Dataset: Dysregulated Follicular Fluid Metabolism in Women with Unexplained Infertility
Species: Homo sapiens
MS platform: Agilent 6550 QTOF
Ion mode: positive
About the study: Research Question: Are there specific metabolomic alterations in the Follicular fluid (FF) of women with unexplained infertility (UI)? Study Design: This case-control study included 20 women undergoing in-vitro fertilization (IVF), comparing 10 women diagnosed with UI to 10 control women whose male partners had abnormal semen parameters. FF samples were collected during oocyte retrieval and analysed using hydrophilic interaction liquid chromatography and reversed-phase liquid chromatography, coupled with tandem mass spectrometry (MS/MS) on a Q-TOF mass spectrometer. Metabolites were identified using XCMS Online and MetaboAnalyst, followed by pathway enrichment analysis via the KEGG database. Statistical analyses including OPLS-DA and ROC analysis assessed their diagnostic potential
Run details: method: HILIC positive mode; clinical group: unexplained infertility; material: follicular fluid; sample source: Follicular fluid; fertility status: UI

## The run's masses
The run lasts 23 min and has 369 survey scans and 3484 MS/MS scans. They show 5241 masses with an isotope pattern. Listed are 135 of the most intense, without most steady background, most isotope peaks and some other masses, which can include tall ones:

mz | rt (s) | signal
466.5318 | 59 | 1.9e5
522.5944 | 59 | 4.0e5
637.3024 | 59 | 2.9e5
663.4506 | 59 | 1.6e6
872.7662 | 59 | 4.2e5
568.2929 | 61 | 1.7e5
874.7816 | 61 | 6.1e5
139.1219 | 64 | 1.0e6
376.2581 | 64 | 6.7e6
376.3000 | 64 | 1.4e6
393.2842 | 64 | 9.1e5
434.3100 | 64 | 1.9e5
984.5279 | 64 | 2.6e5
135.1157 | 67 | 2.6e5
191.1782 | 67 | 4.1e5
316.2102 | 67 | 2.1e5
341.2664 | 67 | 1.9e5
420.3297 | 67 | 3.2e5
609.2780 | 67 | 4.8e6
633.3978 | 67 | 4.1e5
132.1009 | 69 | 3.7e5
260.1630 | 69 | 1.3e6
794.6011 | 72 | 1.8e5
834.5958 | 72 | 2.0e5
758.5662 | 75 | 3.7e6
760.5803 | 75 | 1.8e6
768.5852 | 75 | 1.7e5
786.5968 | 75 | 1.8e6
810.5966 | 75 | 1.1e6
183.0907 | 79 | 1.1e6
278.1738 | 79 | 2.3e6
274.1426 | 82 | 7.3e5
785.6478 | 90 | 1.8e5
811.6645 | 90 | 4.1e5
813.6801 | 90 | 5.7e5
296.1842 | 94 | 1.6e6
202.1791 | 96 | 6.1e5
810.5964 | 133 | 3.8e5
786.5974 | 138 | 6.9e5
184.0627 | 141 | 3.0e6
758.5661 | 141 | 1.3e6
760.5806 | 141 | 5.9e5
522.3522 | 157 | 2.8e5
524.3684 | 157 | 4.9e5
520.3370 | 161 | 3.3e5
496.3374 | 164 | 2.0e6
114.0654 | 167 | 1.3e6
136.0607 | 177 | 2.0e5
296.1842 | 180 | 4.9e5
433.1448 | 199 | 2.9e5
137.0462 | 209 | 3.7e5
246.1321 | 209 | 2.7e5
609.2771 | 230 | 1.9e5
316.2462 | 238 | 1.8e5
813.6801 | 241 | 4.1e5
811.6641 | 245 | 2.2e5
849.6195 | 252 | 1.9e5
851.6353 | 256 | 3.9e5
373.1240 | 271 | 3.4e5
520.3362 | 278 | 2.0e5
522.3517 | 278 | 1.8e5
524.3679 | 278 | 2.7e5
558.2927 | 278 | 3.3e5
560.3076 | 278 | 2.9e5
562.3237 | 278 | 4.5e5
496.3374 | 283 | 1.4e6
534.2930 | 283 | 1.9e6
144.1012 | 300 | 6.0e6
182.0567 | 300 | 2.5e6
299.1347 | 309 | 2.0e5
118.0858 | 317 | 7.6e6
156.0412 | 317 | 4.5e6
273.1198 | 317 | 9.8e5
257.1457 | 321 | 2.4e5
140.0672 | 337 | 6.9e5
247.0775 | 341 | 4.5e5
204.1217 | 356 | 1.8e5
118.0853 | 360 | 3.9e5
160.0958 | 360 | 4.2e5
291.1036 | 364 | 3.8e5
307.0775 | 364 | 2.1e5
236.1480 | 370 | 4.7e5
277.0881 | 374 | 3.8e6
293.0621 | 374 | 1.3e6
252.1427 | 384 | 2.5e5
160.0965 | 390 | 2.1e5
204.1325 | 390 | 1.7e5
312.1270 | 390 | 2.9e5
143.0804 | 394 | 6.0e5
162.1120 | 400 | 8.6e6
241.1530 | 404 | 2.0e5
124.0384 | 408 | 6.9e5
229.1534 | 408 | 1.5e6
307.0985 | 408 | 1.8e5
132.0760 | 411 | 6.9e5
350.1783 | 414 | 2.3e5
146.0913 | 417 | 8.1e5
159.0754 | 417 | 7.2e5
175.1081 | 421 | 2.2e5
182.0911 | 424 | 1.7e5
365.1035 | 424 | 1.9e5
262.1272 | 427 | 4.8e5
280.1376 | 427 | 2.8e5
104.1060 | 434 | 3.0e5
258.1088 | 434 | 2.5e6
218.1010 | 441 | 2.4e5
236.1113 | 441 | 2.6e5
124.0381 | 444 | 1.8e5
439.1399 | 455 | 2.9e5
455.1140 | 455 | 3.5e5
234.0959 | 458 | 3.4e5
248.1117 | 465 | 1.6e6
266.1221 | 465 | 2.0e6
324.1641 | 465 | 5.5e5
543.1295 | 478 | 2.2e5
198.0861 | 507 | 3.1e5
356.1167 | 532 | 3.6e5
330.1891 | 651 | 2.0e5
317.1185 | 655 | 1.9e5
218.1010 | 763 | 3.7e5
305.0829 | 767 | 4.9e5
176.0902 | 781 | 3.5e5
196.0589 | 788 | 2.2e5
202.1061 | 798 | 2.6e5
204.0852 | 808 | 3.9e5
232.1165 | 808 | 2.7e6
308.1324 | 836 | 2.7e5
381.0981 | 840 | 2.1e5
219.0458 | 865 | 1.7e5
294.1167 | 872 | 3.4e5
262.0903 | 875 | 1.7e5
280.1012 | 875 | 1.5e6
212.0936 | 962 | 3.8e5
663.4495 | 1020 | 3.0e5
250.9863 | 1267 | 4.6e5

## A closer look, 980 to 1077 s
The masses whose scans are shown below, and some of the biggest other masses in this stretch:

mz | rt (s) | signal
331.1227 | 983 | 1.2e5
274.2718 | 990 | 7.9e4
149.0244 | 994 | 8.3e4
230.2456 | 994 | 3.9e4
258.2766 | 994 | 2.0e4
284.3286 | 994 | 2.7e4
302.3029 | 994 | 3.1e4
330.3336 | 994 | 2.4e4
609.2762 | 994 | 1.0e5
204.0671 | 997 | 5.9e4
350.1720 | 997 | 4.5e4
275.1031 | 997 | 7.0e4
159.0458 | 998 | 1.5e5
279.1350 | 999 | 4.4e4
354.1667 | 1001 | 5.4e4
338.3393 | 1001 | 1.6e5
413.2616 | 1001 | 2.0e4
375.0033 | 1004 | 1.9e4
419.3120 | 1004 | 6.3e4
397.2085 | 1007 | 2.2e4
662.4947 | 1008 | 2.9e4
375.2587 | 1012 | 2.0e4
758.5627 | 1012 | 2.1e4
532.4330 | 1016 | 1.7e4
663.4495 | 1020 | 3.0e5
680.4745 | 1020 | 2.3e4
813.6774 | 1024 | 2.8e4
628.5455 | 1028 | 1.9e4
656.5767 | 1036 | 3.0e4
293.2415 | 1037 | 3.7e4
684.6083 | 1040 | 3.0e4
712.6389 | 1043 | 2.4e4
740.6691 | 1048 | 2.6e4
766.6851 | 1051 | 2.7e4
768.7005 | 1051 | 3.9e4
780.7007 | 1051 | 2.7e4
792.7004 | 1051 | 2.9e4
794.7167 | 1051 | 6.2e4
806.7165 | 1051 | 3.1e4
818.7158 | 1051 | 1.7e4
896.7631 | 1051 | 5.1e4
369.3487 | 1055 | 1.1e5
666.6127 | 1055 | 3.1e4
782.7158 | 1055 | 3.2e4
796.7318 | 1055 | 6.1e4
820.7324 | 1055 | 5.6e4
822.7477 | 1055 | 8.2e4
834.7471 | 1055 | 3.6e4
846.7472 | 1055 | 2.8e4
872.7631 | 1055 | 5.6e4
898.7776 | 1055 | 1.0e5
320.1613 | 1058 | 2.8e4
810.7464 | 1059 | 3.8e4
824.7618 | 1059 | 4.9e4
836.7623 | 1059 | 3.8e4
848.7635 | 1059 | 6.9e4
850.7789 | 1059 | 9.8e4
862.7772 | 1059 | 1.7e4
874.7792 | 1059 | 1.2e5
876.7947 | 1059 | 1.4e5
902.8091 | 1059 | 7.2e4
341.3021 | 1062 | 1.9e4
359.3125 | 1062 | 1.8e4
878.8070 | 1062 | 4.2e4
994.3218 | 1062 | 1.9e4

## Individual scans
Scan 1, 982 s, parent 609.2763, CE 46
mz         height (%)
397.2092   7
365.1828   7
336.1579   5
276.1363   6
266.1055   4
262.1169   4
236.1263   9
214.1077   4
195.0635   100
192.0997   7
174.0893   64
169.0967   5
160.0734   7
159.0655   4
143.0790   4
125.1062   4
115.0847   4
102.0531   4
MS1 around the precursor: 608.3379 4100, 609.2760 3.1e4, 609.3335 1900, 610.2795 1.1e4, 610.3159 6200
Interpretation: Level 3: C33H40N2O9 | [M+H]+ | Reserpine or isomer | COC(=O)C1C2CC3c4[nH]c5cc(OC)ccc5c4CCN3CC2CC(OC(=O)c2cc(OC)c(OC)c(OC)c2)C1OC.
Annotated peaks: 160.0734 C10H10NO+; 174.0893 C11H12NO+; 192.0997 C11H14NO2+; 195.0635 C10H11O4+; 236.1263 C13H18NO3+; 276.1363 C19H18NO+; 365.1828 C22H25N2O3+; 397.2092 C23H29N2O4+

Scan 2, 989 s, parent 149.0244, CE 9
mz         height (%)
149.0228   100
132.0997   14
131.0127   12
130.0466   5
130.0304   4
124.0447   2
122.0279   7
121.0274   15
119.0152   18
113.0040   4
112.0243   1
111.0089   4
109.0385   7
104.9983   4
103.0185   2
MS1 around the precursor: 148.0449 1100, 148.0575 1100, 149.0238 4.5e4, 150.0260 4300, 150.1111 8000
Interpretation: Losses from the precursor: H2O to 131.0127, 2 H2O to 113.0040, CH2O2 to 103.0185. Formula: undetermined. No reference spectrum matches.

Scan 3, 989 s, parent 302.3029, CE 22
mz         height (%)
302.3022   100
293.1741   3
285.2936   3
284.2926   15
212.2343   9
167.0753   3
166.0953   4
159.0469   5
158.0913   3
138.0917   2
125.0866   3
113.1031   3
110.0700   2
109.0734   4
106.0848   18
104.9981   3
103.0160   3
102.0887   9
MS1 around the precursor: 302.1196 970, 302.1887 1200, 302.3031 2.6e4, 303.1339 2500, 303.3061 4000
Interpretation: Tentative composition C18H40NO2+.

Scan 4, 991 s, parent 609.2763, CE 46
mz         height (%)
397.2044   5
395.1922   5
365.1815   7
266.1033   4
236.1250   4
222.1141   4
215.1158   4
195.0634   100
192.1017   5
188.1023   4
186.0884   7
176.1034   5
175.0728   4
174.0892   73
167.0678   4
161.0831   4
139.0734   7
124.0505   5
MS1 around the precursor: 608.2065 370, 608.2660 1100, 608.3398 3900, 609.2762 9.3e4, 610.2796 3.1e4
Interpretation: C33H40N2O9, [M+H]+: Reserpine or an isomer (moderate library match). O=C(OC)C1C2CC3c4[nH]c5cc(OC)ccc5c4CCN3CC2CC(OC(=O)c2cc(OC)c(OC)c(OC)c2)C1OC.
Annotated peaks: 139.0734 C8H11O2+; 167.0678 C9H11O3+; 174.0892 C11H12NO+; 195.0634 C10H11O4+; 215.1158 C13H15N2O+; 236.1250 C13H18NO3+; 365.1815 C22H25N2O3+

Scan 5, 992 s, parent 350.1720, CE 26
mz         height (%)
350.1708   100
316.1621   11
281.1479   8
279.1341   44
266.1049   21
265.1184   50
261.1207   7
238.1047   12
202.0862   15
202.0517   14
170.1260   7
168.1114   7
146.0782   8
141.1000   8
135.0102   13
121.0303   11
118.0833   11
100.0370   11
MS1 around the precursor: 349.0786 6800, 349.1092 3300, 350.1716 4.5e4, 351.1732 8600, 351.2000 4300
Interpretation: Small ions: 168.1114 C8H14N3O+. Formula: undetermined. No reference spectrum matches.

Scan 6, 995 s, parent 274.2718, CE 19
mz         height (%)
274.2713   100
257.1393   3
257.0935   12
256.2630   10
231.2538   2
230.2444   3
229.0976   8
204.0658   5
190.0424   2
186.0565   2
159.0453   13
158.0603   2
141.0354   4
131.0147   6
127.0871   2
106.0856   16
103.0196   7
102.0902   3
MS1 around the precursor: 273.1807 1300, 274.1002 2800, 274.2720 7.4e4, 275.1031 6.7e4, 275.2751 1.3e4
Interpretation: C16H36NO2+; most likely C16H35NO2 as [M+H]+. No structure assigned.

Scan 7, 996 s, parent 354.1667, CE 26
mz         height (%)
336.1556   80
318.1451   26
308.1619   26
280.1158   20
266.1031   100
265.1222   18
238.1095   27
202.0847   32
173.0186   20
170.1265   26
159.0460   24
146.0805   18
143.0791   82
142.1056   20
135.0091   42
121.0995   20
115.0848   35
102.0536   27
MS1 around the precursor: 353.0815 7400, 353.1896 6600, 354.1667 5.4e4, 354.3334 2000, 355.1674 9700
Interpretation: Losses from the precursor: H2O to 336.1556, 2 H2O to 318.1451. Small ions: 121.0995 C9H13+, 102.0536 C4H8NO2+. Formula: undetermined. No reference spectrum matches.

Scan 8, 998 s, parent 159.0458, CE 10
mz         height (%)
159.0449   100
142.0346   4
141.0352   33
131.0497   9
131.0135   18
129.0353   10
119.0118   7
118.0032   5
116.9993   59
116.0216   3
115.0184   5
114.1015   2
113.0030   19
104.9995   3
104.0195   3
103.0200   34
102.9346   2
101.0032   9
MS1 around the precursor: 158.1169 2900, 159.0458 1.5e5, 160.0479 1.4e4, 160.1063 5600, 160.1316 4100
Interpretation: Losses from the precursor: H2O to 141.0352, C2H4 to 131.0135, C3H6 to 116.9993, C2H6O to 113.0030. Formula: undetermined. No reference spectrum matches.

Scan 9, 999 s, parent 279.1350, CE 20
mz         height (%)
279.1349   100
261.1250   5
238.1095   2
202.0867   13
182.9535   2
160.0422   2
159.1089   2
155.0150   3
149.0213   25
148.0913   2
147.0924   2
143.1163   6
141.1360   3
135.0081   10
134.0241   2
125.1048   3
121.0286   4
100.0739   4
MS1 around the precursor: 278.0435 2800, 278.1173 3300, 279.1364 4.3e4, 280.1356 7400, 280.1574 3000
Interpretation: Losses from the precursor: H2O to 261.1250. Small ions: 143.1163 C7H15N2O+. Formula: undetermined. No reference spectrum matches.

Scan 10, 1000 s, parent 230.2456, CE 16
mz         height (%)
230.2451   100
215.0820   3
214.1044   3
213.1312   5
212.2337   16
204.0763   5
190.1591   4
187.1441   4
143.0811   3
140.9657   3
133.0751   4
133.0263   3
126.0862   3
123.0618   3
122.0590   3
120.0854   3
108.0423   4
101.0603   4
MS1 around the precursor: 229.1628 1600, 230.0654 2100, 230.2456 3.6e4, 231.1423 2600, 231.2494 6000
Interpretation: Tentative composition C14H32NO+. Possibly formed in the source.

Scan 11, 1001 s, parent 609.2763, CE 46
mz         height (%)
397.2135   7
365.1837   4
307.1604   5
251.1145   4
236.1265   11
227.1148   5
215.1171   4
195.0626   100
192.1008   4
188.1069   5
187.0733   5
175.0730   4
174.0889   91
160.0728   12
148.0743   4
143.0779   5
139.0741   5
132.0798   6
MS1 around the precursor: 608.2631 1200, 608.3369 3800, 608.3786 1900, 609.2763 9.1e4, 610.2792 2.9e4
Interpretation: Reserpine, COC(=O)C1C2CC3c4[nH]c5cc(OC)ccc5c4CCN3CC2CC(OC(=O)c2cc(OC)c(OC)c(OC)c2)C1OC or a close isomer (C33H40N2O9, [M+H]+). (p = 0.96).
Annotated peaks: 132.0798 C9H10N+; 139.0741 C8H11O2+; 148.0743 C9H10NO+; 174.0889 C11H12NO+; 187.0733 C12H11O2+; 192.1008 C11H14NO2+; 195.0626 C10H11O4+; 227.1148 C14H15N2O+; 236.1265 C13H18NO3+
Chance of each structure for C33H40N2O9 [M+H]+: Reserpine, COC(=O)C1C2CC3c4[nH]c5cc(OC)ccc5c4CCN3CC2CC(OC(=O)c2cc(OC)c(OC)c(OC)c2)C1OC (39%); Methoserpidine, COC(=O)C1C2CC3c4[nH]c5ccc(OC)cc5c4CCN3CC2CC(OC(=O)c2cc(OC)c(OC)c(OC)c2)C1OC (9%); other (52%)

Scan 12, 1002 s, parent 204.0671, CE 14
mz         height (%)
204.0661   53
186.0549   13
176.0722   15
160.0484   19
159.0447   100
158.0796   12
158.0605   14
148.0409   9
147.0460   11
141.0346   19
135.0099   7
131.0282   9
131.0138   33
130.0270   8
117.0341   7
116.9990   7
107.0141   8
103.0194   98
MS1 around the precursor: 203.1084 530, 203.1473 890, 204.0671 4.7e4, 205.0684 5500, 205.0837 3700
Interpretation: Losses from the precursor: CO to 176.0722, CH3NO to 159.0447, CH2O2 to 158.0605. Small ions: 158.0796 C7H12NO3+. Formula: undetermined. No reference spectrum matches.

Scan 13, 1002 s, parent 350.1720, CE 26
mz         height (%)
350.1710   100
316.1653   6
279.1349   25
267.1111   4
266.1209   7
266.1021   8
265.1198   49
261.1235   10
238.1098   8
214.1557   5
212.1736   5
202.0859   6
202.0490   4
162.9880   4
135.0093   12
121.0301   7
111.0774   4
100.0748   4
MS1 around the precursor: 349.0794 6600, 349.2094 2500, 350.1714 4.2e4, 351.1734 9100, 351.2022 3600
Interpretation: Small ions: 100.0748 C5H10NO+. Formula candidates: C14H28N3O5S+ 0.22. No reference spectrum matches.

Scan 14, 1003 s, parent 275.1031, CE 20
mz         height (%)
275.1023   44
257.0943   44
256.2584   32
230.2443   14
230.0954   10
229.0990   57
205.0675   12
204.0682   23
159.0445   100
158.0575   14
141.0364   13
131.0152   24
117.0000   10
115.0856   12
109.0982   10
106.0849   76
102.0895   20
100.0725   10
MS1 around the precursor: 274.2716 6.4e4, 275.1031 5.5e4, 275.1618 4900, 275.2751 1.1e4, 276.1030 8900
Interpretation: Small ions: 115.0856 C5H11N2O+, 106.0849 C4H12NO2+. Formula: undetermined. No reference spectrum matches.

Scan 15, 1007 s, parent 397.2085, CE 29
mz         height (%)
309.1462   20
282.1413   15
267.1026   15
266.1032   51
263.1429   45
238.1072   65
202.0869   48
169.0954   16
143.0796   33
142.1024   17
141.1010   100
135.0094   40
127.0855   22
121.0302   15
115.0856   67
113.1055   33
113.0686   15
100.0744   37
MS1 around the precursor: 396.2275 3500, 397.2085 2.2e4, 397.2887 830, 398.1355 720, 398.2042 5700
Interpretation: Small ions: 169.0954 C8H13N2O2+, 141.1010 C7H13N2O+, 127.0855 C6H11N2O+, 115.0856 C5H11N2O+, 100.0744 C5H10NO+. Formula candidates: C23H29N2O4+ 0.33. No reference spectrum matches.

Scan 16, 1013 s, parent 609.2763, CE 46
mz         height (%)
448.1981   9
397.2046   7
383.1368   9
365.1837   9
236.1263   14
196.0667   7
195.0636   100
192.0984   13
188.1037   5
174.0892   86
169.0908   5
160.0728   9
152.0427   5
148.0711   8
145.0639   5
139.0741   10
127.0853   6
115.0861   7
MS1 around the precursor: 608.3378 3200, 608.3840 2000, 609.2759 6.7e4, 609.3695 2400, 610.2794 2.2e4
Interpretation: C33H40N2O9, [M+H]+: Reserpine or an isomer (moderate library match). COC(=O)C1C2CC3c4[nH]c5cc(OC)ccc5c4CCN3CC2CC(OC(=O)c2cc(OC)c(OC)c(OC)c2)C1OC.
Annotated peaks: 174.0892 C11H12NO+; 195.0636 C10H11O4+; 236.1263 C13H18NO3+

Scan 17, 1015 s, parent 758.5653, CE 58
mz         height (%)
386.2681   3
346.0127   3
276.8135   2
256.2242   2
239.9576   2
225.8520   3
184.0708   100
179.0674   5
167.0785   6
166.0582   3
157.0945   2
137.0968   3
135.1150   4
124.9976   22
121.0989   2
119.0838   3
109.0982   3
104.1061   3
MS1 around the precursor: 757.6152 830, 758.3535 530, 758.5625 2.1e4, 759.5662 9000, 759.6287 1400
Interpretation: Level 3: PC 34:2 | C42H80NO8P | [M+H]+.
Annotated peaks: 124.9976 C2H6O4P+; 184.0708 C5H15NO4P+

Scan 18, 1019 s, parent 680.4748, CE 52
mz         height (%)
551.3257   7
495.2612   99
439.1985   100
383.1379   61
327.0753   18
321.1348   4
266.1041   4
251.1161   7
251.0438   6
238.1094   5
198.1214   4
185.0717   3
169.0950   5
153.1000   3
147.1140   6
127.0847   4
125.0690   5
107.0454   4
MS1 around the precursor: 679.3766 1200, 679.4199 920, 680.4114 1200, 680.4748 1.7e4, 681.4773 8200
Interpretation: Composition C42H67NO4P+; not identified further. Another ion of the same compound would help confirm this. (p = 0.96).
Annotated peaks: 251.0438 C12H12O4P+; 327.0753 C18H16O4P+; 383.1379 C22H24O4P+; 439.1985 C26H32O4P+; 495.2612 C30H40O4P+

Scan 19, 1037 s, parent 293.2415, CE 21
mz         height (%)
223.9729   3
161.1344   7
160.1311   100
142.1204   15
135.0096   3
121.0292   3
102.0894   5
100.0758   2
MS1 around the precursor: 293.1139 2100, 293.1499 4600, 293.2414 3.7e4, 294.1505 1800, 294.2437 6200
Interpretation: Edetol, CC(O)CN(CCN(CC(C)O)CC(C)O)CC(C)O or a close isomer (C14H32N2O4, [M+H]+). (p = 0.95).
Annotated peaks: 102.0894 C5H12NO+; 142.1204 C8H16NO+; 160.1311 C8H18NO2+
Chance of each structure for C14H32N2O4 [M+H]+: Edetol, CC(O)CN(CCN(CC(C)O)CC(C)O)CC(C)O (46%); other (54%)

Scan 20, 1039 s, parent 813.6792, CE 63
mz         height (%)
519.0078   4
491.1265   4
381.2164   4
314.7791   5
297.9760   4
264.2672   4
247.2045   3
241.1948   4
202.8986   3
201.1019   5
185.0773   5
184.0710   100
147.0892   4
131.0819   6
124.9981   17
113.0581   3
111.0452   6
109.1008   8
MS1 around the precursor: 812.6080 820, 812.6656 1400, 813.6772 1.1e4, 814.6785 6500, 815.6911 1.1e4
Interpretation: SM 42:2;O2, C47H93N2O6P, [M+H]+; sphingomyelin by its class-specific fragments. Sum composition; the individual chains are not resolved.
Annotated peaks: 109.1008 C8H13+; 124.9981 C2H6O4P+; 184.0710 C5H15NO4P+

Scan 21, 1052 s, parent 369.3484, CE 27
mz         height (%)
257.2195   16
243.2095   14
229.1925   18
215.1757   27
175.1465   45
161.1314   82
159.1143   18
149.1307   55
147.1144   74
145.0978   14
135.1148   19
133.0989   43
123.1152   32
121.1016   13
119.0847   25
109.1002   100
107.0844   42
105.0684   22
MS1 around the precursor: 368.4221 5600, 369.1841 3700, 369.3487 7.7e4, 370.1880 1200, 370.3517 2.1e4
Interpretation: C27H45+; most likely C27H48O2 as [M+H-2H2O]+. No structure assigned. (p = 0.80). Likely class: Steroids and steroid derivatives.
Annotated peaks: 105.0684 C8H9+; 107.0844 C8H11+; 109.1002 C8H13+; 119.0847 C9H11+; 123.1152 C9H15+; 133.0989 C10H13+; 135.1148 C10H15+; 147.1144 C11H15+; 149.1307 C11H17+; 159.1143 C12H15+; 161.1314 C12H17+; 175.1465 C13H19+; 229.1925 C17H25+
Chance of each structure for C27H48O2 [M+H-2H2O]+: 5-beta-cholestan-3-beta,6-beta-diol, CC(C)CCCC(C)C1CCC2C3CC(O)C4CC(O)CCC4(C)C3CCC12C (13%); CC(C)CCCC(C)C1CCC2C3CCC4CC(O)CC(O)C4(C)C3CCC12C (6%); 5beta-cholestane-3alpha,7alpha-diol, CC(C)CCCC(C)C1CCC2C3C(O)CC4CC(O)CCC4(C)C3CCC12C (5%); 5alpha-Hydroxycholesterol, CC(C)CCCC(C)C1CCC2C3CCC4(O)CC(O)CCC4(C)C3CCC12C (5%); other (71%)

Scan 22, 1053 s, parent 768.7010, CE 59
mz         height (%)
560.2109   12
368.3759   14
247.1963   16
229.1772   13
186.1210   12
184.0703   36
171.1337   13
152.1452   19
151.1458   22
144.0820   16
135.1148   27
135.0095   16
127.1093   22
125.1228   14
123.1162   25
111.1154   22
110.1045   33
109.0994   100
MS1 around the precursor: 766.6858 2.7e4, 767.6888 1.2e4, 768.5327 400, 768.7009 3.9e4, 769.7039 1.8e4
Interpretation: Small ions: 111.1154 C8H15+. Formula: undetermined. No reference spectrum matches.

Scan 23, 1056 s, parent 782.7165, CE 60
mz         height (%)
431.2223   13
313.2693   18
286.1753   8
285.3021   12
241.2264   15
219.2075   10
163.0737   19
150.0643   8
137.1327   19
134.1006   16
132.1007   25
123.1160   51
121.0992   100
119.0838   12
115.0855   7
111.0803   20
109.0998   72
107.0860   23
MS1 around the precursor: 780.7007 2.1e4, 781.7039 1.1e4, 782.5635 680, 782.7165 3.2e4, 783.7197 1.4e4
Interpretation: Small ions: 150.0643 C7H8N3O+, 132.1007 C6H14NO2+, 123.1160 C9H15+, 115.0855 C5H11N2O+, 109.0998 C8H13+. Formula: undetermined. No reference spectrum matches.

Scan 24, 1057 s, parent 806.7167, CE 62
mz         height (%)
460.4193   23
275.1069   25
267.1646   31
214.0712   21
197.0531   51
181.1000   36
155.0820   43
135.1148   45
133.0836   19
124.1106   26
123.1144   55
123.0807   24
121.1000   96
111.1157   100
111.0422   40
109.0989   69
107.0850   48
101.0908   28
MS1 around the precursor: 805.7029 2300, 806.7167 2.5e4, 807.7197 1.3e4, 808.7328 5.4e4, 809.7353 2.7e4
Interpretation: Tentative composition C50H96NO6+. This scan alone may not settle the call. (p = 0.81).
Annotated peaks: 107.0850 C8H11+; 111.0422 C6H7O2+; 111.1157 C8H15+; 121.1000 C9H13+; 135.1148 C10H15+; 181.1000 C14H13+

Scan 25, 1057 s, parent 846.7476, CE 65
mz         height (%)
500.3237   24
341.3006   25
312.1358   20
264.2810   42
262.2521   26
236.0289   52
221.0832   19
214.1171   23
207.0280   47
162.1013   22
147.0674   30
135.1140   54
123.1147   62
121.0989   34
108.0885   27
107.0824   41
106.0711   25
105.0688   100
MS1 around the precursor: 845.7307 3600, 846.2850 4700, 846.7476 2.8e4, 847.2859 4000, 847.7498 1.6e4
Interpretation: Tentative composition C53H100NO6+. This scan alone may not settle the call.

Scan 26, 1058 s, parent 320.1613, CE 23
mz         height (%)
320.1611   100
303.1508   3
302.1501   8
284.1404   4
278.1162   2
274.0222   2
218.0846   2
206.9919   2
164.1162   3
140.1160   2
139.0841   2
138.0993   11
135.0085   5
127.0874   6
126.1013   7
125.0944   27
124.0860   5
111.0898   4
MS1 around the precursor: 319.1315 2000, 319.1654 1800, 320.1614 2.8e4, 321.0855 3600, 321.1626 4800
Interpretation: Losses from the precursor: H2O to 302.1501, 2 H2O to 284.1404. Small ions: 164.1162 C9H14N3+, 126.1013 C6H12N3+, 125.0944 C8H13O+, 124.0860 C6H10N3+. Formula: undetermined. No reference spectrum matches.

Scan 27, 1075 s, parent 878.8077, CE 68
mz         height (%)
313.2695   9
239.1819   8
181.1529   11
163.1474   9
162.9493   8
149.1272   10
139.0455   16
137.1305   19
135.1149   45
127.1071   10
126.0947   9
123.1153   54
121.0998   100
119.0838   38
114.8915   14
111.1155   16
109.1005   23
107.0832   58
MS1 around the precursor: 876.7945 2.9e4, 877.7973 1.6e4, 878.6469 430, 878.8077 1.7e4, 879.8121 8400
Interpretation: Small ions: 149.1272 C6H17N2O2+, 123.1153 C9H15+, 121.0998 C9H13+, 111.1155 C8H15+, 109.1005 C8H13+. Formula: undetermined. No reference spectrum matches.

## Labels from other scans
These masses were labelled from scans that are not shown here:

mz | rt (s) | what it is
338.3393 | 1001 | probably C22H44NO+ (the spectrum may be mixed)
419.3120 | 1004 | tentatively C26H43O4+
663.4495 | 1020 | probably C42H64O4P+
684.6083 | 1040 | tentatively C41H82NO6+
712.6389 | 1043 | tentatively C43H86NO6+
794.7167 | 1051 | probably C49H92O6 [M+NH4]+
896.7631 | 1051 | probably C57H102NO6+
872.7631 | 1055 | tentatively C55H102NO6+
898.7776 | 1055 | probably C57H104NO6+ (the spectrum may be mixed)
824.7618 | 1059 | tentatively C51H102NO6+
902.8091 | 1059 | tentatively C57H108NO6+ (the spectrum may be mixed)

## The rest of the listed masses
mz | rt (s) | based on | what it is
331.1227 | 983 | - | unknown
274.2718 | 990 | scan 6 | probably C16H35NO2 [M+H]+
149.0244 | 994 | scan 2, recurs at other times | unknown (perhaps background, or a peak's tail)
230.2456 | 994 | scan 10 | tentatively C14H32NO+
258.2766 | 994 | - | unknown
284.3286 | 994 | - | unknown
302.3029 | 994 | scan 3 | tentatively C18H40NO2+
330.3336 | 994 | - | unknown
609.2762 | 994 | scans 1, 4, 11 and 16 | Reserpine or an isomer, C33H40N2O9 [M+H]+, often an added standard
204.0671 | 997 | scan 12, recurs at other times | unknown (perhaps background, or a peak's tail)
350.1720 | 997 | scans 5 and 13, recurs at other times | unknown (perhaps background, or a peak's tail)
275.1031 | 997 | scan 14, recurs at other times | unknown (perhaps background, or a peak's tail)
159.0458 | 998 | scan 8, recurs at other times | unknown (perhaps background, or a peak's tail)
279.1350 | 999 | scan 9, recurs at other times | unknown (perhaps background, or a peak's tail)
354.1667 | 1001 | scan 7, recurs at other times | unknown (perhaps background, or a peak's tail)
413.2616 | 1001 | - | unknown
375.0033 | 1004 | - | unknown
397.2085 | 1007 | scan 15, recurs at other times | unknown (perhaps background, or a peak's tail)
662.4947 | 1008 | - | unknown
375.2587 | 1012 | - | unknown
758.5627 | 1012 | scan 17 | PC 34:2, C42H80NO8P [M+H]+
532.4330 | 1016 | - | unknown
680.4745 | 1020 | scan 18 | probably C42H67NO4P+
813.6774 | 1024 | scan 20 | SM 42:2;O2, C47H93N2O6P [M+H]+
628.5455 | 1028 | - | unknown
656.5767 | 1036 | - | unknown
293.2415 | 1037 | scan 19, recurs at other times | Edetol or an isomer, C14H32N2O4 [M+H]+, usually a lab contaminant (perhaps background, or a peak's tail)
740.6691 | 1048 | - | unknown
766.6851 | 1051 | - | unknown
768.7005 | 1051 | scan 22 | unknown
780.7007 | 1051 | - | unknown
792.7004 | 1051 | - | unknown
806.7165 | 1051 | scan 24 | tentatively C50H96NO6+
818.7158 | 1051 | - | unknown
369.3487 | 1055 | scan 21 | probably C27H48O2 [M+H-2H2O]+
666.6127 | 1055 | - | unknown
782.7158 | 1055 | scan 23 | unknown
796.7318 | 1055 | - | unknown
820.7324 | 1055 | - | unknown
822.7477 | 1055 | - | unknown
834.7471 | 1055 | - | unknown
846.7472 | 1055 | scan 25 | tentatively C53H100NO6+
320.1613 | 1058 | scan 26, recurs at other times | unknown (perhaps background, or a peak's tail)
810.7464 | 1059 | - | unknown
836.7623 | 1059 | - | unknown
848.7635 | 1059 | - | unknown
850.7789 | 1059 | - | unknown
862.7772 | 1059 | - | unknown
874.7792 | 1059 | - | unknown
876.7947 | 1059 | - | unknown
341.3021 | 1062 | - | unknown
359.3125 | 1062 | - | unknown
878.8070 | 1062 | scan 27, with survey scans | probably an isotope peak of 876.7947
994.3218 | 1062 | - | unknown